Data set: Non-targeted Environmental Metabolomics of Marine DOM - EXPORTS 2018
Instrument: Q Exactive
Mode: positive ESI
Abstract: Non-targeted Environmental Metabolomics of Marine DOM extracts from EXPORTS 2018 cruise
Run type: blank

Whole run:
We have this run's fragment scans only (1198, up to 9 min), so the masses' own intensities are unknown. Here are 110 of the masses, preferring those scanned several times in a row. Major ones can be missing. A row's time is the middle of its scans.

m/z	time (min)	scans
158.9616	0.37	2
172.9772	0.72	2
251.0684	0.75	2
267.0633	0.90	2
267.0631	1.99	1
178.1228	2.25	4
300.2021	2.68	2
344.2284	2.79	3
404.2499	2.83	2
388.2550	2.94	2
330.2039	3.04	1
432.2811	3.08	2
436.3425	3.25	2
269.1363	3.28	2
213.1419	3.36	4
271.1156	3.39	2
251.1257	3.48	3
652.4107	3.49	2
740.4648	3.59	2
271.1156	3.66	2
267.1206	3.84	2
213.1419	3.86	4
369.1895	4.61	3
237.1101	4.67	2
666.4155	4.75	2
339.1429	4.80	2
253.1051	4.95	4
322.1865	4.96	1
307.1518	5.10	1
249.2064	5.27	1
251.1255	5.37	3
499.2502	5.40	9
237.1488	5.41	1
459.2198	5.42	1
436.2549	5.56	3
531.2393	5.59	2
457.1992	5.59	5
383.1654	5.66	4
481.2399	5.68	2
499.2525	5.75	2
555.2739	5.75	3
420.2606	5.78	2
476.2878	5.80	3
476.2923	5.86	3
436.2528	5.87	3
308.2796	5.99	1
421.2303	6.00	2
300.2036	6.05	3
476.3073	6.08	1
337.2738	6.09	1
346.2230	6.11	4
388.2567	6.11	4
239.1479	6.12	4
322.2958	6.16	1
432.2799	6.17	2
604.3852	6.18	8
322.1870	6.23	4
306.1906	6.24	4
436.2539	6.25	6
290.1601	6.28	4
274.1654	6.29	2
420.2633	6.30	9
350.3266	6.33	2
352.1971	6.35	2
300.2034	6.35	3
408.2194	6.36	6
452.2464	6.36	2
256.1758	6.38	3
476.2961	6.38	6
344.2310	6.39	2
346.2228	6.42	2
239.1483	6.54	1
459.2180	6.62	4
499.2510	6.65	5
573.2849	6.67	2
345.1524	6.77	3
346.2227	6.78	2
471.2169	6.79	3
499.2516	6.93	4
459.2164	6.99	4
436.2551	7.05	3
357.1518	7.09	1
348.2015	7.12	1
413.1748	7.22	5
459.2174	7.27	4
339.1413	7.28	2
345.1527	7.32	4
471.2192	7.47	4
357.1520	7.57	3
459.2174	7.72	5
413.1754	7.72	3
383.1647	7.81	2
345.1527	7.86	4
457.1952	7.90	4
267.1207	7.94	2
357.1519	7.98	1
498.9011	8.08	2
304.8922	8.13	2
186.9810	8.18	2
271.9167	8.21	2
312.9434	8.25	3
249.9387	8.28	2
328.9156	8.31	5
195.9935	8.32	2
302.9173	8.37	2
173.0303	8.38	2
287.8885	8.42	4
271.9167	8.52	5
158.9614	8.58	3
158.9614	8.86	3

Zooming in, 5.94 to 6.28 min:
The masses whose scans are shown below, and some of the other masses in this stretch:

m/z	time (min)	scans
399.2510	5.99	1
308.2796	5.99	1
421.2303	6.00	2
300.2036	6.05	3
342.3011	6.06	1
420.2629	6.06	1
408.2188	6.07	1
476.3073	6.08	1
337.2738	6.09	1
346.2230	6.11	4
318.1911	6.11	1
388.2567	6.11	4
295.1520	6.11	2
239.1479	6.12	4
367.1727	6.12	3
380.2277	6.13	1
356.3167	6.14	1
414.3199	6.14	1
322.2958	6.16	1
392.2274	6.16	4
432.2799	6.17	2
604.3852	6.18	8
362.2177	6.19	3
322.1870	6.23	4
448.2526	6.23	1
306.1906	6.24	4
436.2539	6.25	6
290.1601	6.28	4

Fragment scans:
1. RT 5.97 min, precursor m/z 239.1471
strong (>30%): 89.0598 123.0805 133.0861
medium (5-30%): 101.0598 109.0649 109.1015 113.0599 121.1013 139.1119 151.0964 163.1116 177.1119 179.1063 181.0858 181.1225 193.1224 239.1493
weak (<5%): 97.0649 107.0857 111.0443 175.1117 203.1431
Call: By mass alone: 163.1116 C11H15O+, 151.0964 C6H15O4+, 139.1119 C9H15O+, 133.0861 C6H13O3+, 121.1013 C9H13+, 109.1015 C8H13+, 109.0649 C7H9O+, 89.0598 C4H9O2+. Possible markers: 133.0861 (polyethylene glycol unit), 89.0598 (polyethylene glycol unit). No formula scored well. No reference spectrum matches.

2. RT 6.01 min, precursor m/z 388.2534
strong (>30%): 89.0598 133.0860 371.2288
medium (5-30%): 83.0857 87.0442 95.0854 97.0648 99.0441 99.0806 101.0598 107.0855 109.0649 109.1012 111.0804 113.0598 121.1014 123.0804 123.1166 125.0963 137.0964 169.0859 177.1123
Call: [M+NH4]+ of C16H34O9; best candidate, uncertain: Octaethylene glycol, OCCOCCOCCOCCOCCOCCOCCOCCO. Estimated probability 0.54.
Peaks:
- 83.0857: C6H11+
- 87.0442: C4H7O2+
- 89.0598: C4H9O2+
- 95.0854: C7H11+
- 97.0648: C6H9O+
- 99.0441: C5H7O2+
- 99.0806: C6H11O+
- 101.0598: C5H9O2+
- 107.0855: C8H11+
- 109.0649: C7H9O+
- 109.1012: C8H13+
- 111.0804: C7H11O+
- 113.0598: C6H9O2+
- 121.1014: C9H13+
- 123.1166: C9H15+
- 125.0963: C8H13O+
- 133.0860: C6H13O3+
- 137.0964: C9H13O+
- 169.0859: C9H13O3+
- 177.1123: C8H17O4+
- 371.2288: C16H35O9+ loss of NH3
Possible structures for C16H34O9 [M+NH4]+ (probability):
- Octaethylene glycol, OCCOCCOCCOCCOCCOCCOCCOCCO 0.54
- none of these 0.46

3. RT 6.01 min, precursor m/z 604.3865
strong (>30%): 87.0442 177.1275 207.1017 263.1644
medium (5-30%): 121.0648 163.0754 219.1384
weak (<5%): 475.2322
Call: Likely Cc1cc(CCC(=O)OCCOCCOCCOC(=O)CCc2cc(C)c(O)c(C(C)(C)C)c2)cc(C(C)(C)C)c1O (C34H50O8, [M+NH4]+). Estimated probability 0.85. Likely class: Benzene and substituted derivatives.
Peaks:
- 87.0442: C4H7O2+
- 121.0648: C8H9O+
- 163.0754: C10H11O2+
- 177.1275: C12H17O+ from *Cc1cc(C)c(O)c(C(C)(C)C)c1
- 207.1017: C12H15O3+
- 219.1384: C14H19O2+ from *C(=O)CCc1cc(C)c(O)c(C(C)(C)C)c1
- 263.1644: C16H23O3+ from *CCOC(=O)CCc1cc(C)c(O)c(C(C)(C)C)c1
Possible structures for C34H50O8 [M+NH4]+ (probability):
- Cc1cc(CCC(=O)OCCOCCOCCOC(=O)CCc2cc(C)c(O)c(C(C)(C)C)c2)cc(C(C)(C)C)c1O 0.85
- none of these 0.15

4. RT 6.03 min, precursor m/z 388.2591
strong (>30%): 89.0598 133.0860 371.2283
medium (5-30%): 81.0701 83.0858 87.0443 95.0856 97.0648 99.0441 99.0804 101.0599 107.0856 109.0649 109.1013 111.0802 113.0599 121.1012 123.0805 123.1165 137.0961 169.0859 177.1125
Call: By mass alone: 137.0961 C9H13O+, 133.0860 C6H13O3+, 123.1165 C9H15+, 121.1012 C9H13+, 113.0599 C6H9O2+, 111.0802 C7H11O+, 109.1013 C8H13+, 109.0649 C7H9O+, 107.0856 C8H11+, 101.0599 C5H9O2+, 99.0804 C6H11O+, 99.0441 C5H7O2+, 97.0648 C6H9O+, 95.0856 C7H11+, 89.0598 C4H9O2+, 87.0443 C4H7O2+, 83.0858 C6H11+, 81.0701 C6H9+. Possible markers: 133.0860 (polyethylene glycol unit), 89.0598 (polyethylene glycol unit). No formula scored well. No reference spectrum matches.

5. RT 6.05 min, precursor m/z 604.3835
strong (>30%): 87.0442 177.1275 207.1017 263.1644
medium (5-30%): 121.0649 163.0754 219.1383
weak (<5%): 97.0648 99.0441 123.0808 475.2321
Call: Likely Cc1cc(CCC(=O)OCCOCCOCCOC(=O)CCc2cc(C)c(O)c(C(C)(C)C)c2)cc(C(C)(C)C)c1O (C34H50O8, [M+NH4]+). Estimated probability 0.84. Likely class: Benzene and substituted derivatives.
Peaks:
- 87.0442: C4H7O2+
- 121.0649: C8H9O+
- 163.0754: C10H11O2+
- 177.1275: C12H17O+ from *Cc1cc(C)c(O)c(C(C)(C)C)c1
- 207.1017: C12H15O3+
- 219.1383: C14H19O2+ from *C(=O)CCc1cc(C)c(O)c(C(C)(C)C)c1
- 263.1644: C16H23O3+ from *CCOC(=O)CCc1cc(C)c(O)c(C(C)(C)C)c1
Possible structures for C34H50O8 [M+NH4]+ (probability):
- Cc1cc(CCC(=O)OCCOCCOCCOC(=O)CCc2cc(C)c(O)c(C(C)(C)C)c2)cc(C(C)(C)C)c1O 0.84
- none of these 0.16

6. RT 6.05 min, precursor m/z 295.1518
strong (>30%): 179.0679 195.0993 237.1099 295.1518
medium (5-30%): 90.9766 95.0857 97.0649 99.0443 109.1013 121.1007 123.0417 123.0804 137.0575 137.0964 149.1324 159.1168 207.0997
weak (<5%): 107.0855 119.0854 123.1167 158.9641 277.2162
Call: Best ion formula, uncertain: C14H24NaO5+. Estimated probability 0.58.
Peaks:
- 95.0857: C7H11+
- 97.0649: C6H9O+ loss of C8H15NaO4
- 99.0443: C5H7O2+ loss of C9H17NaO3
- 109.1013: C8H13+ loss of C6H11NaO5
- 119.0854: C9H11+
- 121.1007: C9H13+ loss of C5H11NaO5
- 137.0964: C9H13O+ loss of C5H11NaO4
- 149.1324: C11H17+ loss of C3H7NaO5
- 159.1168: C12H15+
- 179.0679: C8H12NaO3+ loss of C6H12O2
- 195.0993: C9H16NaO3+ loss of C5H8O2
- 207.0997: C10H16NaO3+ loss of C4H8O2
- 237.1099: C11H18NaO4+ loss of C3H6O
- 295.1518: precursor

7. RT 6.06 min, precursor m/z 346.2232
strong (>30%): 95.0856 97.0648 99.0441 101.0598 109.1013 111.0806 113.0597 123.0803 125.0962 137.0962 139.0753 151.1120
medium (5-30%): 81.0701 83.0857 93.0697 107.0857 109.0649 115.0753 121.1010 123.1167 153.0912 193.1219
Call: C17H32NO6+; most likely C17H28O6 as [M+NH4]+. No structure assigned. Estimated probability 0.86.
Peaks:
- 81.0701: C6H9+
- 83.0857: C6H11+
- 93.0697: C7H9+
- 95.0856: C7H11+
- 97.0648: C6H9O+
- 99.0441: C5H7O2+
- 101.0598: C5H9O2+
- 107.0857: C8H11+
- 109.0649: C7H9O+
- 109.1013: C8H13+
- 111.0806: C7H11O+
- 113.0597: C6H9O2+
- 115.0753: C6H11O2+
- 121.1010: C9H13+
- 123.1167: C9H15+
- 125.0962: C8H13O+
- 137.0962: C9H13O+
- 139.0753: C8H11O2+
- 151.1120: C10H15O+ loss of C7H17NO5
- 153.0912: C9H13O2+ loss of C8H19NO4

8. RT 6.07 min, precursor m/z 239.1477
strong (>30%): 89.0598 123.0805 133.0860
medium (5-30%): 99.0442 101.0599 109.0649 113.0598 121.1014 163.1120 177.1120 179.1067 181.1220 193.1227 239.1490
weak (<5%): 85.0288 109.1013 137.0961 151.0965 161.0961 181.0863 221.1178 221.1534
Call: By mass alone: 163.1120 C11H15O+, 133.0860 C6H13O3+, 121.1014 C9H13+, 109.0649 C7H9O+, 89.0598 C4H9O2+. Possible markers: 133.0860 (polyethylene glycol unit), 89.0598 (polyethylene glycol unit). No formula scored well. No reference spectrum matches.

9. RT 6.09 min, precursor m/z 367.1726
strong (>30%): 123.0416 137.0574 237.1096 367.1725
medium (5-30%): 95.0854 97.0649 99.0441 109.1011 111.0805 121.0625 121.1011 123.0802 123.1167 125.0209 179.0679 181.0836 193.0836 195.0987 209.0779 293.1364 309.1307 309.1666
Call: Best ion formula, uncertain: C17H28NaO7+. Estimated probability 0.76.
Peaks:
- 95.0854: C7H11+
- 97.0649: C6H9O+
- 99.0441: C5H7O2+
- 109.1011: C8H13+
- 111.0805: C7H11O+
- 121.0625: C6H10NaO+
- 121.1011: C9H13+
- 123.1167: C9H15+
- 125.0209: C4H6NaO3+
- 179.0679: C8H12NaO3+ loss of C9H16O4
- 181.0836: C8H14NaO3+ loss of C9H14O4
- 193.0836: C9H14NaO3+ loss of C8H14O4
- 195.0987: C9H16NaO3+ loss of C8H12O4
- 209.0779: C9H14NaO4+ loss of C8H14O3
- 237.1096: C11H18NaO4+ loss of C6H10O3
- 293.1364: C14H22NaO5+ loss of C3H6O2
- 309.1307: C14H22NaO6+ loss of C3H6O
- 309.1666: C15H26NaO5+ loss of C2H2O2
- 367.1725: precursor

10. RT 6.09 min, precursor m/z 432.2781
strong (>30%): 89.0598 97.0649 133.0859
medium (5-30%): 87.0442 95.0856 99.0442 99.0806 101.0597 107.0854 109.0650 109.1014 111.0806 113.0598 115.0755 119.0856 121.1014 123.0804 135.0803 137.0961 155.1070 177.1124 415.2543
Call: The ion is best explained as C22H42NO5S+.
Peaks:
- 87.0442: C4H7O2+
- 95.0856: C7H11+
- 97.0649: C6H9O+
- 99.0442: C5H7O2+
- 99.0806: C6H11O+
- 101.0597: C5H9O2+
- 107.0854: C8H11+
- 109.0650: C7H9O+
- 109.1014: C8H13+
- 111.0806: C7H11O+
- 113.0598: C6H9O2+
- 115.0755: C6H11O2+
- 119.0856: C9H11+
- 121.1014: C9H13+
- 135.0803: C9H11O+
- 137.0961: C9H13O+
- 155.1070: C9H15O2+

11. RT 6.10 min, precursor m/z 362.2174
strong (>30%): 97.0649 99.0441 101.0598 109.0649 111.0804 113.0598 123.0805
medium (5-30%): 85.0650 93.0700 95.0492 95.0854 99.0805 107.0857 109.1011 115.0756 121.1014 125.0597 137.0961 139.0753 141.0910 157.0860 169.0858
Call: C17H32NO7+; most likely C17H28O7 as [M+NH4]+. No structure assigned. Estimated probability 0.85.
Peaks:
- 85.0650: C5H9O+
- 93.0700: C7H9+
- 95.0492: C6H7O+
- 95.0854: C7H11+
- 97.0649: C6H9O+
- 99.0441: C5H7O2+
- 99.0805: C6H11O+
- 101.0598: C5H9O2+
- 107.0857: C8H11+
- 109.0649: C7H9O+
- 109.1011: C8H13+
- 111.0804: C7H11O+
- 113.0598: C6H9O2+
- 115.0756: C6H11O2+
- 121.1014: C9H13+
- 125.0597: C7H9O2+
- 137.0961: C9H13O+
- 139.0753: C8H11O2+
- 141.0910: C8H13O2+
- 157.0860: C8H13O3+
- 169.0858: C9H13O3+ loss of C8H19NO4

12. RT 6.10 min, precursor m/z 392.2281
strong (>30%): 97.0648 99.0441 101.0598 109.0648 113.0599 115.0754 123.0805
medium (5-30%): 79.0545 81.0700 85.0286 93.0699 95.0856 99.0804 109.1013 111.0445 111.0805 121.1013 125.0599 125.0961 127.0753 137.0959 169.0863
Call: Best ion formula, uncertain: C18H34NO8+. Estimated probability 0.64.
Peaks:
- 79.0545: C6H7+
- 81.0700: C6H9+
- 85.0286: C4H5O2+
- 93.0699: C7H9+
- 95.0856: C7H11+
- 97.0648: C6H9O+
- 99.0441: C5H7O2+
- 99.0804: C6H11O+
- 101.0598: C5H9O2+
- 109.0648: C7H9O+
- 109.1013: C8H13+
- 111.0445: C6H7O2+
- 111.0805: C7H11O+
- 113.0599: C6H9O2+
- 115.0754: C6H11O2+
- 121.1013: C9H13+
- 125.0599: C7H9O2+
- 125.0961: C8H13O+
- 127.0753: C7H11O2+
- 137.0959: C9H13O+
- 169.0863: C9H13O3+

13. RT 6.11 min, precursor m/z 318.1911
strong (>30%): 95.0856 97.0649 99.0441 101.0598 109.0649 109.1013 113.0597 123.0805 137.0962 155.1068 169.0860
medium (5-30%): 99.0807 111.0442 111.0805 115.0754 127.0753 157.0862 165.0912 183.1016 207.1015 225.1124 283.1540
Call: Ion formula C15H28NO6+; adduct and structure open. Estimated probability 0.94.
Peaks:
- 95.0856: C7H11+
- 97.0649: C6H9O+
- 99.0441: C5H7O2+
- 99.0807: C6H11O+
- 101.0598: C5H9O2+
- 109.0649: C7H9O+
- 109.1013: C8H13+
- 111.0442: C6H7O2+
- 111.0805: C7H11O+
- 113.0597: C6H9O2+
- 115.0754: C6H11O2+
- 127.0753: C7H11O2+ loss of C8H17NO4
- 137.0962: C9H13O+ loss of C6H15NO5
- 155.1068: C9H15O2+ loss of C6H13NO4
- 157.0862: C8H13O3+ loss of C7H15NO3
- 165.0912: C10H13O2+
- 169.0860: C9H13O3+ loss of C6H15NO3
- 183.1016: C10H15O3+ loss of C5H13NO3
- 207.1015: C12H15O3+
- 225.1124: C12H17O4+
- 283.1540: C15H23O5+ loss of H2O + NH3

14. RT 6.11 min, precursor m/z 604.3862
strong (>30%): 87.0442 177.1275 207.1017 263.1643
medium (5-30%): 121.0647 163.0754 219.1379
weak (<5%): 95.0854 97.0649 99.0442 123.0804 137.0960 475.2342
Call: Likely Cc1cc(CCC(=O)OCCOCCOCCOC(=O)CCc2cc(C)c(O)c(C(C)(C)C)c2)cc(C(C)(C)C)c1O (C34H50O8, [M+NH4]+). Estimated probability 0.84. Likely class: Benzene and substituted derivatives.
Peaks:
- 87.0442: C4H7O2+
- 121.0647: C8H9O+
- 163.0754: C10H11O2+
- 177.1275: C12H17O+ from *Cc1cc(C)c(O)c(C(C)(C)C)c1
- 207.1017: C12H15O3+
- 219.1379: C14H19O2+ from *C(=O)CCc1cc(C)c(O)c(C(C)(C)C)c1
- 263.1643: C16H23O3+ from *CCOC(=O)CCc1cc(C)c(O)c(C(C)(C)C)c1
Possible structures for C34H50O8 [M+NH4]+ (probability):
- Cc1cc(CCC(=O)OCCOCCOCCOC(=O)CCc2cc(C)c(O)c(C(C)(C)C)c2)cc(C(C)(C)C)c1O 0.84
- none of these 0.16

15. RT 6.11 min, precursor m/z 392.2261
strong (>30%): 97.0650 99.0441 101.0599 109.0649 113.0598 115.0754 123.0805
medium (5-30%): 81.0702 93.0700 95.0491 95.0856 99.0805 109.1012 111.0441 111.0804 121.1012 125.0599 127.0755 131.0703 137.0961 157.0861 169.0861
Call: Best ion formula, uncertain: C18H34NO8+. Estimated probability 0.64.
Peaks:
- 81.0702: C6H9+
- 93.0700: C7H9+
- 95.0491: C6H7O+
- 95.0856: C7H11+
- 97.0650: C6H9O+
- 99.0441: C5H7O2+
- 99.0805: C6H11O+
- 101.0599: C5H9O2+
- 109.0649: C7H9O+
- 109.1012: C8H13+
- 111.0441: C6H7O2+
- 111.0804: C7H11O+
- 113.0598: C6H9O2+
- 115.0754: C6H11O2+
- 121.1012: C9H13+
- 125.0599: C7H9O2+
- 127.0755: C7H11O2+
- 131.0703: C6H11O3+
- 137.0961: C9H13O+
- 157.0861: C8H13O3+
- 169.0861: C9H13O3+

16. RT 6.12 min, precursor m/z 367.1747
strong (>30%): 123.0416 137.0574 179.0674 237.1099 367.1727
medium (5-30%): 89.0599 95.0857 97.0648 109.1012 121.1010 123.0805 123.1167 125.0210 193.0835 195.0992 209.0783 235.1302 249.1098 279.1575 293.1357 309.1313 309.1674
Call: C17H28NaO7+; most likely C17H28O7 as [M+Na]+. No structure assigned. Estimated probability 0.80.
Peaks:
- 89.0599: C4H9O2+
- 95.0857: C7H11+
- 97.0648: C6H9O+
- 109.1012: C8H13+
- 121.1010: C9H13+
- 123.1167: C9H15+
- 125.0210: C4H6NaO3+
- 179.0674: C8H12NaO3+ loss of C9H16O4
- 193.0835: C9H14NaO3+ loss of C8H14O4
- 195.0992: C9H16NaO3+ loss of C8H12O4
- 209.0783: C9H14NaO4+ loss of C8H14O3
- 235.1302: C12H20NaO3+ loss of C5H8O4
- 237.1099: C11H18NaO4+ loss of C6H10O3
- 249.1098: C12H18NaO4+ loss of C5H10O3
- 279.1575: C14H24NaO4+ loss of C3H4O3
- 293.1357: C14H22NaO5+ loss of C3H6O2
- 309.1313: C14H22NaO6+ loss of C3H6O
- 309.1674: C15H26NaO5+ loss of C2H2O2
- 367.1727: precursor

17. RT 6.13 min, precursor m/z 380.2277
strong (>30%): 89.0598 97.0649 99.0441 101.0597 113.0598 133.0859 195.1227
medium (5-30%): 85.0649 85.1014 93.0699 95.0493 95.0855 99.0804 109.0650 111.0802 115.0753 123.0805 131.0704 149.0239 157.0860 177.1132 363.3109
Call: C17H34NO8+; most likely C17H30O8 as [M+NH4]+. No structure assigned. Estimated probability 0.80.
Peaks:
- 85.0649: C5H9O+
- 85.1014: C6H13+
- 89.0598: C4H9O2+
- 93.0699: C7H9+
- 95.0493: C6H7O+
- 95.0855: C7H11+
- 97.0649: C6H9O+
- 99.0441: C5H7O2+
- 99.0804: C6H11O+
- 101.0597: C5H9O2+
- 109.0650: C7H9O+
- 111.0802: C7H11O+
- 113.0598: C6H9O2+
- 115.0753: C6H11O2+
- 131.0704: C6H11O3+
- 133.0859: C6H13O3+
- 149.0239: C8H5O3+
- 157.0860: C8H13O3+
- 177.1132: C8H17O4+
- 195.1227: C8H19O5+ loss of C9H15NO3

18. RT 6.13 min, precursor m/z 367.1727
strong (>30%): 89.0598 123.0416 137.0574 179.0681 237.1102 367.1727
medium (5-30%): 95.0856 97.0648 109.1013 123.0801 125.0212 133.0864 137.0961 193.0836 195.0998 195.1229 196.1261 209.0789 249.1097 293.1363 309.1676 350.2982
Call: Best ion formula, uncertain: C17H28NaO7+. Estimated probability 0.76.
Peaks:
- 89.0598: C4H9O2+
- 95.0856: C7H11+
- 97.0648: C6H9O+
- 109.1013: C8H13+
- 125.0212: C4H6NaO3+
- 133.0864: C6H13O3+
- 137.0961: C9H13O+
- 179.0681: C8H12NaO3+ loss of C9H16O4
- 193.0836: C9H14NaO3+ loss of C8H14O4
- 195.0998: C9H16NaO3+ loss of C8H12O4
- 195.1229: C8H19O5+ loss of C9H9NaO2
- 209.0789: C9H14NaO4+ loss of C8H14O3
- 237.1102: C11H18NaO4+ loss of C6H10O3
- 249.1097: C12H18NaO4+ loss of C5H10O3
- 293.1363: C14H22NaO5+ loss of C3H6O2
- 309.1676: C15H26NaO5+ loss of C2H2O2
- 367.1727: precursor

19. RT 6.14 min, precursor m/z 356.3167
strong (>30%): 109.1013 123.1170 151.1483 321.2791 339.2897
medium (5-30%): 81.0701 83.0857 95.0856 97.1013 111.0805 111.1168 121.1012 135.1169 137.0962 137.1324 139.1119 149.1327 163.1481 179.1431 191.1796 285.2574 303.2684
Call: C21H42NO3+; most likely C21H38O3 as [M+NH4]+. No structure assigned. Estimated probability 0.98.
Peaks:
- 81.0701: C6H9+
- 83.0857: C6H11+
- 95.0856: C7H11+
- 97.1013: C7H13+
- 109.1013: C8H13+
- 111.0805: C7H11O+
- 111.1168: C8H15+
- 121.1012: C9H13+
- 123.1170: C9H15+
- 135.1169: C10H15+
- 137.0962: C9H13O+
- 137.1324: C10H17+
- 139.1119: C9H15O+
- 149.1327: C11H17+
- 151.1483: C11H19+
- 163.1481: C12H19+
- 179.1431: C12H19O+
- 191.1796: C14H23+
- 285.2574: C21H33+
- 303.2684: C21H35O+ loss of 2 H2O + NH3
- 321.2791: C21H37O2+ loss of H2O + NH3
- 339.2897: C21H39O3+ loss of NH3

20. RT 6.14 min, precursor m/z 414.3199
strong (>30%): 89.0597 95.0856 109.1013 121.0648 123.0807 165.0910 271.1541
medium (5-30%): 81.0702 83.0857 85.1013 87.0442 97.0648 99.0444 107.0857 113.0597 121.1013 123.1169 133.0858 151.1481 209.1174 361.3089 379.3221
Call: C23H44NO5+; most likely C23H40O5 as [M+NH4]+. No structure assigned. This scan alone may not settle the call. Estimated probability 0.78.
Peaks:
- 81.0702: C6H9+
- 83.0857: C6H11+
- 85.1013: C6H13+
- 87.0442: C4H7O2+
- 95.0856: C7H11+
- 97.0648: C6H9O+
- 99.0444: C5H7O2+
- 107.0857: C8H11+
- 109.1013: C8H13+
- 113.0597: C6H9O2+
- 121.0648: C8H9O+
- 121.1013: C9H13+
- 123.1169: C9H15+
- 151.1481: C11H19+
- 165.0910: C10H13O2+
- 209.1174: C12H17O3+
- 271.1541: C14H23O5+ loss of C9H21N

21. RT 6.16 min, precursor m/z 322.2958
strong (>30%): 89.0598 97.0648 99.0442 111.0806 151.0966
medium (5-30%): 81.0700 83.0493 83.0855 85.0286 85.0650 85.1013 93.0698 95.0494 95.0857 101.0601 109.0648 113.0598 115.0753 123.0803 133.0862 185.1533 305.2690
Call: Tentatively 2-[2-(2-undecoxyethoxy)ethoxy]ethanol, CCCCCCCCCCCOCCOCCOCCO or a related isomer (C17H36O4, [M+NH4]+). Estimated probability 0.51. Likely class: Organooxygen compounds.
Peaks:
- 81.0700: C6H9+
- 83.0493: C5H7O+
- 83.0855: C6H11+
- 85.0286: C4H5O2+
- 85.0650: C5H9O+
- 85.1013: C6H13+
- 93.0698: C7H9+
- 95.0494: C6H7O+
- 95.0857: C7H11+
- 97.0648: C6H9O+
- 99.0442: C5H7O2+
- 101.0601: C5H9O2+
- 109.0648: C7H9O+
- 111.0806: C7H11O+
- 113.0598: C6H9O2+
- 115.0753: C6H11O2+
- 151.0966: C6H15O4+ loss of C11H25N
- 305.2690: C17H37O4+ loss of NH3
Possible structures for C17H36O4 [M+NH4]+ (probability):
- 2-[2-(2-undecoxyethoxy)ethoxy]ethanol, CCCCCCCCCCCOCCOCCOCCO 0.22
- none of these 0.78

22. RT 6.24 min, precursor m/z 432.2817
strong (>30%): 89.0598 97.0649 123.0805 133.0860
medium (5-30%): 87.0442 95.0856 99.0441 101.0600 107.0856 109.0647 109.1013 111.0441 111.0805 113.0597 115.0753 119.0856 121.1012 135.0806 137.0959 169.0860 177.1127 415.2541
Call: Formula only (level 4): C19H37N5O6, [M+H]+.
Peaks:
- 87.0442: C4H7O2+
- 89.0598: C4H9O2+
- 95.0856: C7H11+
- 97.0649: C6H9O+
- 99.0441: C5H7O2+
- 101.0600: C5H9O2+
- 107.0856: C8H11+
- 109.0647: C7H9O+
- 109.1013: C8H13+
- 111.0441: C6H7O2+
- 111.0805: C7H11O+
- 113.0597: C6H9O2+
- 115.0753: C6H11O2+
- 119.0856: C9H11+
- 121.1012: C9H13+
- 133.0860: C6H13O3+
- 135.0806: C9H11O+
- 137.0959: C9H13O+
- 169.0860: C9H13O3+
- 415.2541: C19H35N4O6+ loss of NH3

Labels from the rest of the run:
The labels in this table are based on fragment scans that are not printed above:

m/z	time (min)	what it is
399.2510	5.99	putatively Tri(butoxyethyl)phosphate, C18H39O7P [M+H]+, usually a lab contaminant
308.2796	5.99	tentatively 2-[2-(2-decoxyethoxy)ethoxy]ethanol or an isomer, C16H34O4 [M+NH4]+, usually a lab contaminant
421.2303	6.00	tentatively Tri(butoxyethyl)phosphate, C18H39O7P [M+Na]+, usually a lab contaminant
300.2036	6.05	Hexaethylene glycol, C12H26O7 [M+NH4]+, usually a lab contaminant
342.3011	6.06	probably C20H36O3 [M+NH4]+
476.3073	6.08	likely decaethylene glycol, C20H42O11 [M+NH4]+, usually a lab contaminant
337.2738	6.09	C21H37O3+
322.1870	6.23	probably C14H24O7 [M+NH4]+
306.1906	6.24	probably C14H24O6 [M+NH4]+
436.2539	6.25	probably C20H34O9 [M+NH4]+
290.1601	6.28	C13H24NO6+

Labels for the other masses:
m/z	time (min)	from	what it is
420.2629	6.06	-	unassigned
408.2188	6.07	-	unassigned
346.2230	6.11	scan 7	probably C17H28O6 [M+NH4]+
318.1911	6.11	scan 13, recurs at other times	C15H28NO6+ (perhaps background, or a peak's tail)
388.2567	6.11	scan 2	tentatively Octaethylene glycol, C16H34O9 [M+NH4]+, usually a lab contaminant
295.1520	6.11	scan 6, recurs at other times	tentatively C14H24NaO5+ (perhaps background, or a peak's tail)
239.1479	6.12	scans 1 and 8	unassigned
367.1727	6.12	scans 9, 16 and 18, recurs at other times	probably C17H28O7 [M+Na]+ (perhaps background, or a peak's tail)
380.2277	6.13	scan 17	probably C17H30O8 [M+NH4]+
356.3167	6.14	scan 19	probably C21H38O3 [M+NH4]+
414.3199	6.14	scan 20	probably C23H40O5 [M+NH4]+
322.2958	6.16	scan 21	tentatively 2-[2-(2-undecoxyethoxy)ethoxy]ethanol or an isomer, C17H36O4 [M+NH4]+, usually a lab contaminant
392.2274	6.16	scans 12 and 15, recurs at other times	tentatively C18H34NO8+ (perhaps background, or a peak's tail)
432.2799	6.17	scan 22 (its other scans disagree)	probably C19H37N5O6 [M+H]+
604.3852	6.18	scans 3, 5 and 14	likely Cc1cc(CCC(=O)OCCOCCOCCOC(=O)CCc2cc(C)c(O)c(C(C)(C)C)c2)cc(C(C)(C)C)c1O, C34H50O8 [M+NH4]+, usually a lab contaminant
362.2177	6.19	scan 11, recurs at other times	probably C17H28O7 [M+NH4]+ (perhaps background, or a peak's tail)
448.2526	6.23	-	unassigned